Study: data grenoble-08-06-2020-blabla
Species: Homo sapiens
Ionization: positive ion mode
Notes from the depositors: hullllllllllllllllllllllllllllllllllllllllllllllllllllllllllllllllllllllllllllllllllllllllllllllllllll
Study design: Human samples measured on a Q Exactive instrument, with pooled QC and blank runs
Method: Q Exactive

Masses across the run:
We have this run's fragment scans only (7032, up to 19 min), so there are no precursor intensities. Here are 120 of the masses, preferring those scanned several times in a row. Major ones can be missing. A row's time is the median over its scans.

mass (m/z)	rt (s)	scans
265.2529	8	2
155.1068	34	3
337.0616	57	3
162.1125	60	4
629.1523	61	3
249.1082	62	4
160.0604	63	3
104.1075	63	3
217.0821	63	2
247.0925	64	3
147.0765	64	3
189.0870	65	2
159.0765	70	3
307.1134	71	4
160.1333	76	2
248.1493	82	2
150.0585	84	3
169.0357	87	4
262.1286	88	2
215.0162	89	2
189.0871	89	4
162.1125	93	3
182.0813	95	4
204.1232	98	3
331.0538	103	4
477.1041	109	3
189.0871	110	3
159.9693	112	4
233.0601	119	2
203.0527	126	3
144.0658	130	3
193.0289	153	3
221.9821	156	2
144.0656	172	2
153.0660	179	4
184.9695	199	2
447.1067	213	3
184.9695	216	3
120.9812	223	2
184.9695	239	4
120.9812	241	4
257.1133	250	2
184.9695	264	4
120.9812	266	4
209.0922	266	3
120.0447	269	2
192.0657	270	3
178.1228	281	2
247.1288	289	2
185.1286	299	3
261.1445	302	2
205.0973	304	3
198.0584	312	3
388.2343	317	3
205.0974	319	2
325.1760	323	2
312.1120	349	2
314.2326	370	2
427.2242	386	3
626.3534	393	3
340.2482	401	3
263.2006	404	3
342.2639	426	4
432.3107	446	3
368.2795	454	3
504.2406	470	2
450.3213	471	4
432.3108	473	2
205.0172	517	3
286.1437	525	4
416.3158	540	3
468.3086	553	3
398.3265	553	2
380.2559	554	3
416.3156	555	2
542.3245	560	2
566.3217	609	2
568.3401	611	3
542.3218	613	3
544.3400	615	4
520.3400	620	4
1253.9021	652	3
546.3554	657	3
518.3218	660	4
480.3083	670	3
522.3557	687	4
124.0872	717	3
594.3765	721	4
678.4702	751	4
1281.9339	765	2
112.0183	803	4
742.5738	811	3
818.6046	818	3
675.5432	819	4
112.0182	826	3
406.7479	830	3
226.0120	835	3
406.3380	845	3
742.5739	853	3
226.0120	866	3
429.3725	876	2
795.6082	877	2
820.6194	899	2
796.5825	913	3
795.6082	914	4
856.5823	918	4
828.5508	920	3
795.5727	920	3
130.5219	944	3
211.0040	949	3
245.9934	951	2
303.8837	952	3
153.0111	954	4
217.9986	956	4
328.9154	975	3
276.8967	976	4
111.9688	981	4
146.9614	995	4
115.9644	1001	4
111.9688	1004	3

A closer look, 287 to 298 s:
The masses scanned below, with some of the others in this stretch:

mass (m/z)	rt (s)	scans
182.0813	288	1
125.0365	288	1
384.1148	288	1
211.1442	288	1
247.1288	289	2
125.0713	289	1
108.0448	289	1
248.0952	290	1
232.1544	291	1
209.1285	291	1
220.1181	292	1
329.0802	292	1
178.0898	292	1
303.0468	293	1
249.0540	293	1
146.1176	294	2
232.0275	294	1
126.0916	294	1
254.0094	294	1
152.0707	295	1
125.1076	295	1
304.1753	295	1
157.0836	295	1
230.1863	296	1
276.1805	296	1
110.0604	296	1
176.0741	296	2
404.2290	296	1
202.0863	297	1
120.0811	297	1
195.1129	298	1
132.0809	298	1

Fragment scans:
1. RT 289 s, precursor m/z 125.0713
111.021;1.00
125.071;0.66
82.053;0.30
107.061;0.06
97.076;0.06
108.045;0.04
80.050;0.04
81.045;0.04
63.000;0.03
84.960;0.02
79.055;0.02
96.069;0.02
The ion is C6H9N2O+.

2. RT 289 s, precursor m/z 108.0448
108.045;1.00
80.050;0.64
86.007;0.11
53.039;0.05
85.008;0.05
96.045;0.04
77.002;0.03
Best ion formula, uncertain: C6H6NO+. Possibly formed in the source.
Annotated peaks:
- 108.045 C6H6NO+ (precursor)
- 80.050 C5H6N+ (CO lost)
- 53.039 C4H5+ (C2HNO lost)

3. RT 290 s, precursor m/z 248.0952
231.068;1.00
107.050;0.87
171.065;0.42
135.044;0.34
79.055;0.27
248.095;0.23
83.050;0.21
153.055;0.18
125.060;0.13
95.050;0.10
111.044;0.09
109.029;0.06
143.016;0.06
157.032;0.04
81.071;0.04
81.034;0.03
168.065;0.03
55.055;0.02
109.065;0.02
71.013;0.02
The ion is C10H18NO4S+.
Annotated peaks:
- 248.095 C10H18NO4S+ (precursor)
- 231.068 C10H15O4S+ (NH3 lost)
- 171.065 C8H11O4+ (C2H7NS lost)
- 157.032 C7H9O2S+ (C3H9NO2 lost)
- 153.055 C8H9O3+
- 143.016 C6H7O2S+
- 135.044 C8H7O2+
- 125.060 C7H9O2+
- 111.044 C6H7O2+
- 109.029 C6H5O2+
- 107.050 C7H7O+
- 95.050 C6H7O+
- 83.050 C5H7O+
- 79.055 C6H7+

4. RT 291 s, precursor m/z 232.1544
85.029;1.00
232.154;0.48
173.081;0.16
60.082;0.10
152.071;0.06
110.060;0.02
acylcarnitine; CAR 4:0; C11H21NO4; [M+H]+.
Annotated peaks:
- 232.154 C11H22NO4+ (precursor)
- 173.081 C8H13O4+ (C3H9N lost)
- 152.071 C8H10NO2+
- 85.029 C4H5O2+
- 60.082 C3H10N+

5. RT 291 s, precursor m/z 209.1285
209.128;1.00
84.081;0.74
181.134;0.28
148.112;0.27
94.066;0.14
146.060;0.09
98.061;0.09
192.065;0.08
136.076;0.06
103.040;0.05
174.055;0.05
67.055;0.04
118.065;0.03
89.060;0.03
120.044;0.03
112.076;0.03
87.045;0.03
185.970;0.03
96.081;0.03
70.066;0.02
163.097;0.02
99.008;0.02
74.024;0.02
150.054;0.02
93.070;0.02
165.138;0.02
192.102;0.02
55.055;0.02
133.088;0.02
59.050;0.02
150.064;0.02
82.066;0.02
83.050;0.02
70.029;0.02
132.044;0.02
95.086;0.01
The ion is C11H17N2O2+.
Annotated peaks:
- 209.128 C11H17N2O2+ (precursor)
- 181.134 C10H17N2O+ (CO lost)
- 148.112 C10H14N+ (CH3NO2 lost)
- 146.060 C9H8NO+
- 136.076 C8H10NO+ (C3H7NO lost)
- 120.044 C7H6NO+ (C4H11NO lost)
- 118.065 C8H8N+ (C3H9NO2 lost)
- 98.061 C5H8NO+
- 94.066 C6H8N+
- 84.081 C5H10N+
- 67.055 C5H7+

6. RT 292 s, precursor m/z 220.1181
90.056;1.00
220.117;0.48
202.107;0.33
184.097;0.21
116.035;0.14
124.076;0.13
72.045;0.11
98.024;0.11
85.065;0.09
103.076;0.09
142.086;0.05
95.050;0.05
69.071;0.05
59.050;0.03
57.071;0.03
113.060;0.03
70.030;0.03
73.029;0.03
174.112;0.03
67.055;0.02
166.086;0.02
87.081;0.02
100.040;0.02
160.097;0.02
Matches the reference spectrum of pantothenic acid. Formula C9H17NO5, ion [M+H]+, structure OCC(C)(C)C(O)C(=O)NCCC(=O)O.
Annotated peaks:
- 220.117 C9H18NO5+ (precursor)
- 202.107 C9H16NO4+ (H2O lost)
- 184.097 C9H14NO3+ (2 H2O lost)
- 174.112 C8H16NO3+ (CH2O2 lost)
- 166.086 C9H12NO2+ (3 H2O lost)
- 160.097 C7H14NO3+ (piece *CNC(=O)C(O)C(C)(C)CO)
- 142.086 C7H12NO2+ (C2H6O3 lost)
- 124.076 C7H10NO+
- 116.035 C4H6NO3+ (piece *C(=O)NCCC(=O)O)
- 113.060 C6H9O2+
- 103.076 C5H11O2+ (piece *C(O)C(C)(C)CO)
- 100.040 C4H6NO2+
- 98.024 C4H4NO2+
- 95.050 C6H7O+
- 90.056 C3H8NO2+
- 87.081 C5H11O+
- 85.065 C5H9O+
- 73.029 C3H5O2+
- 72.045 C3H6NO+
- 70.030 C3H4NO+
- 69.071 C5H9+
- 67.055 C5H7+
- 59.050 C3H7O+
- 57.071 C4H9+

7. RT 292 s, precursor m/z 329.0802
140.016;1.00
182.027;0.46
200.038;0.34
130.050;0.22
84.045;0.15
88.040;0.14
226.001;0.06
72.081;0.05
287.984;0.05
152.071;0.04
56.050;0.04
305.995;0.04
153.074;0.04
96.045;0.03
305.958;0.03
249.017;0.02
Ion C13H17N2O6S+, likely [M+H]+ of C13H16N2O6S; structure open.
Annotated peaks:
- 200.038 C8H10NO3S+
- 182.027 C8H8NO2S+
- 152.071 C8H10NO2+
- 140.016 C6H6NOS+
- 130.050 C5H8NO3+
- 88.040 C3H6NO2+
- 84.045 C4H6NO+
- 72.081 C4H10N+
- 56.050 C3H6N+
Chance of each structure for C13H16N2O6S [M+H]+:
- CC(=O)Nc1ccc(O)c(S(=O)CC(NC(C)=O)C(=O)O)c1 (in silico) (0.14)
- other (0.86)

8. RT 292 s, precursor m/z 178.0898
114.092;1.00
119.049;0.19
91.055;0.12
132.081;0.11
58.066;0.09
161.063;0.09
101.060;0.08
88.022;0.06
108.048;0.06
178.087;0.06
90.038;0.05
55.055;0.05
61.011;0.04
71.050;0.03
Ion C7H16NO2S+, likely [M+H]+ of C7H15NO2S; structure open.
Annotated peaks:
- 161.063 C7H13O2S+ (NH3 lost)
- 114.092 C6H12NO+ (CH4OS lost)
- 108.048 C3H10NOS+ (C4H6O lost)
- 101.060 C5H9O2+ (C2H7NS lost)
- 91.055 C7H7+
- 90.038 C3H8NS+ (C4H8O2 lost)
- 88.022 C3H6NS+ (C4H10O2 lost)
- 58.066 C3H8N+
- 55.055 C4H7+

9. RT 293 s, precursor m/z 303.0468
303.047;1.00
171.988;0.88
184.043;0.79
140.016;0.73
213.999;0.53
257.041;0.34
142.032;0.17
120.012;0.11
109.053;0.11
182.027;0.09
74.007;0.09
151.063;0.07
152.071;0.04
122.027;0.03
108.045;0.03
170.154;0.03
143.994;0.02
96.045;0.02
Ion C11H15N2O4S2+, likely [M+H]+ of C11H14N2O4S2; structure open. Likely class: Carboxylic acids and derivatives.
Annotated peaks:
- 303.047 C11H15N2O4S2+ (precursor)
- 213.999 C8H8NO2S2+ (C3H7NO2 lost)
- 184.043 C8H10NO2S+
- 171.988 C6H6NOS2+
- 152.071 C8H10NO2+
- 142.032 C6H8NOS+
- 140.016 C6H6NOS+
- 120.012 C3H6NO2S+
- 109.053 C6H7NO+•
- 74.007 C2H4NS+
Chance of each structure for C11H14N2O4S2 [M+H]+:
- CC(=O)Nc1ccc(O)cc1SSCC(N)C(=O)O (in silico) (0.11)
- CC(=O)Nc1ccc(O)c(SSCC(N)C(=O)O)c1 (in silico) (0.09)
- other (0.80)

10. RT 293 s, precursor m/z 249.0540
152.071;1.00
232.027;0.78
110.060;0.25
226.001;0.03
C8H9NO5S, seen as [M+NH4]+; assigned to Paracetamol sulfate, CC(=O)Nc1ccc(OS(=O)(=O)O)cc1. Likely class: Organic sulfuric acids and derivatives.
Annotated peaks:
- 152.071 C8H10NO2+ (piece *Oc1ccc(NC(C)=O)cc1)
- 110.060 C6H8NO+
Chance of each structure for C8H9NO5S [M+NH4]+:
- Paracetamol sulfate, CC(=O)Nc1ccc(OS(=O)(=O)O)cc1 (0.96)
- other (0.04)

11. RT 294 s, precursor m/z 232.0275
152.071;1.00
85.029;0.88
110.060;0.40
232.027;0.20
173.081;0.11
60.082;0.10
Elutes with scan 10, and together they fit one molecule, C8H9NO5S, as [M+NH4]+ there and [M+H]+ here. Likely Paracetamol sulfate, CC(=O)Nc1ccc(OS(=O)(=O)O)cc1 (C8H9NO5S, [M+H]+).
Annotated peaks:
- 232.027 C8H10NO5S+ (precursor)
- 152.071 C8H10NO2+ (piece *Oc1ccc(NC(C)=O)cc1)
- 110.060 C6H8NO+
- 85.029 C4H5O2+
Chance of each structure for C8H9NO5S [M+H]+:
- Paracetamol sulfate, CC(=O)Nc1ccc(OS(=O)(=O)O)cc1 (0.80)
- other (0.20)

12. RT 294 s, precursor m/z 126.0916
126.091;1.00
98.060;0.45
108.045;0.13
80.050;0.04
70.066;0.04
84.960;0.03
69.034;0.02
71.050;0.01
Best ion formula, uncertain: C7H12NO+. Possibly formed in the source.
Annotated peaks:
- 126.091 C7H12NO+ (precursor)
- 98.060 C5H8NO+ (C2H4 lost)
- 80.050 C5H6N+ (C2H6O lost)
- 70.066 C4H8N+ (C3H4O lost)
- 69.034 C4H5O+ (C3H7N lost)

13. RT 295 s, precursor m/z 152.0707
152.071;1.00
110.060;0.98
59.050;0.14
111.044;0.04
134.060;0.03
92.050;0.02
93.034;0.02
C8H9NO2, seen as [M+H]+. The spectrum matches Acetaminophen, CC(=O)Nc1ccc(O)cc1 (MSI level 2). Ambiguous: 3-Acetamidophenol (CC(=O)Nc1cccc(O)c1) fits too.
Annotated peaks:
- 152.071 C8H10NO2+ (precursor)
- 134.060 C8H8NO+ (H2O lost)
- 111.044 C6H7O2+ (C2H3N lost)
- 110.060 C6H8NO+ (C2H2O lost)
- 93.034 C6H5O+ (C2H5NO lost)
- 92.050 C6H6N+ (C2H4O2 lost)

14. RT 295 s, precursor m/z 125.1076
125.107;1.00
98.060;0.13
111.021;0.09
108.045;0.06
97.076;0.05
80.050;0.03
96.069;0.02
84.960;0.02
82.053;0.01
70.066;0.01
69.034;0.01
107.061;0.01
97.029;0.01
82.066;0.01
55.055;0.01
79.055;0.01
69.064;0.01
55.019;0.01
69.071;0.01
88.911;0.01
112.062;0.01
The ion is C7H13N2+. Possibly formed in the source.

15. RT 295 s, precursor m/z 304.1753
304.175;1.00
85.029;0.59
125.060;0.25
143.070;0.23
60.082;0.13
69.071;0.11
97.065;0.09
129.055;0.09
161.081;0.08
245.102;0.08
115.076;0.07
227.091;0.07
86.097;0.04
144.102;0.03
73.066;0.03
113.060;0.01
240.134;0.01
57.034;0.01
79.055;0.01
Level 3: CAR 7:1;O2 | C14H25NO6 | [M+H]+.
Annotated peaks:
- 304.175 C14H26NO6+ (precursor)
- 161.081 C7H13O4+
- 144.102 C7H14NO2+
- 143.070 C7H11O3+
- 129.055 C6H9O3+
- 125.060 C7H9O2+
- 115.076 C6H11O2+
- 97.065 C6H9O+
- 86.097 C5H12N+
- 85.029 C4H5O2+
- 73.066 C4H9O+
- 69.071 C5H9+
- 60.082 C3H10N+

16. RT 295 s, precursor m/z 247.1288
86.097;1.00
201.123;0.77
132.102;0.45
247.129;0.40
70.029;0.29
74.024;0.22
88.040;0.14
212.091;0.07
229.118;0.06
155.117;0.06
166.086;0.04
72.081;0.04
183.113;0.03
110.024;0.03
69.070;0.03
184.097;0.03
Ion C10H19N2O5+, likely [M+H]+ of C10H18N2O5; structure open.
Annotated peaks:
- 247.129 C10H19N2O5+ (precursor)
- 201.123 C9H17N2O3+ (CH2O2 lost)
- 166.086 C9H12NO2+
- 155.117 C8H15N2O+ (C2H4O4 lost)
- 132.102 C6H14NO2+
- 88.040 C3H6NO2+
- 86.097 C5H12N+
- 74.024 C2H4NO2+
- 70.029 C3H4NO+
Chance of each structure for C10H18N2O5 [M+H]+:
- beta-Aspartylleucine, CC(C)CC(NC(=O)CC(N)C(=O)O)C(=O)O (0.43)
- Asp-Ile, CCC(C)C(NC(=O)C(N)CC(=O)O)C(=O)O (0.03)
- other (0.54)

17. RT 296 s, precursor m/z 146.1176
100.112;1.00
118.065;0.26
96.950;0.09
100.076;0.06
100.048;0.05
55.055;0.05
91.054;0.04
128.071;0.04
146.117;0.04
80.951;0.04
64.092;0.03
The ion is C7H16NO2+.
Annotated peaks:
- 146.117 C7H16NO2+ (precursor)
- 100.112 C6H14N+ (CH2O2 lost)
- 100.076 C5H10NO+ (C2H6O lost)
- 55.055 C4H7+ (C3H9NO2 lost)

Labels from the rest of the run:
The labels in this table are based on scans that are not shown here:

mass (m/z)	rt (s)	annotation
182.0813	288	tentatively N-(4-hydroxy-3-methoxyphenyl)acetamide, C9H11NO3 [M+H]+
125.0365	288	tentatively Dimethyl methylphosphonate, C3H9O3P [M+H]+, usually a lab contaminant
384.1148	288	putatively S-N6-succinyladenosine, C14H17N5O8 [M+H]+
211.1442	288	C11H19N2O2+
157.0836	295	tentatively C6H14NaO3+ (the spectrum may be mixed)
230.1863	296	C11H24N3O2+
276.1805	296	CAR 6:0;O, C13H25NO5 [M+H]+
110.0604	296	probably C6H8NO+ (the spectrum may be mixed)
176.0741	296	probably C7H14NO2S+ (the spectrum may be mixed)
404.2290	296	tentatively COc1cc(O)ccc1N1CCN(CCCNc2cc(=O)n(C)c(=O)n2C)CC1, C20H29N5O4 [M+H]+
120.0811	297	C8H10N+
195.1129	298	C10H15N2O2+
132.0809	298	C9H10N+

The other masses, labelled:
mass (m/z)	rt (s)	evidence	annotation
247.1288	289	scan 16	probably C10H18N2O5 [M+H]+
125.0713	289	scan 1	probably C6H9N2O+
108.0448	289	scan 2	tentatively C6H6NO+
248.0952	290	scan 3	C10H18NO4S+
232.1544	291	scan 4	CAR 4:0, C11H21NO4 [M+H]+
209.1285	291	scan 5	C11H17N2O2+
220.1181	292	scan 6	putatively pantothenic acid, C9H17NO5 [M+H]+
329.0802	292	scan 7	probably C13H16N2O6S [M+H]+
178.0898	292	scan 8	probably C7H15NO2S [M+H]+
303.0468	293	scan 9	probably C11H14N2O4S2 [M+H]+
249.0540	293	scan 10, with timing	probably [M+NH4]+ of the molecule that gives 232.0275 (likely Paracetamol sulfate)
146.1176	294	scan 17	C7H16NO2+
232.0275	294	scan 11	likely Paracetamol sulfate, C8H9NO5S [M+H]+
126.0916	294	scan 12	tentatively C7H12NO+
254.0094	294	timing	probably [M+Na]+ of the molecule that gives 232.0275 (likely Paracetamol sulfate)
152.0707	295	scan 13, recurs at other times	putatively Acetaminophen or an isomer, C8H9NO2 [M+H]+ (perhaps background, or a peak's tail)
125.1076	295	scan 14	probably C7H13N2+
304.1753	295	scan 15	CAR 7:1;O2, C14H25NO6 [M+H]+
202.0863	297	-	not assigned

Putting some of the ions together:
- At 294 s, 3 masses probably come from one molecule, likely Paracetamol sulfate (C8H9NO5S): 232.0275 [M+H]+, 254.0094 [M+Na]+ and 249.0540 [M+NH4]+.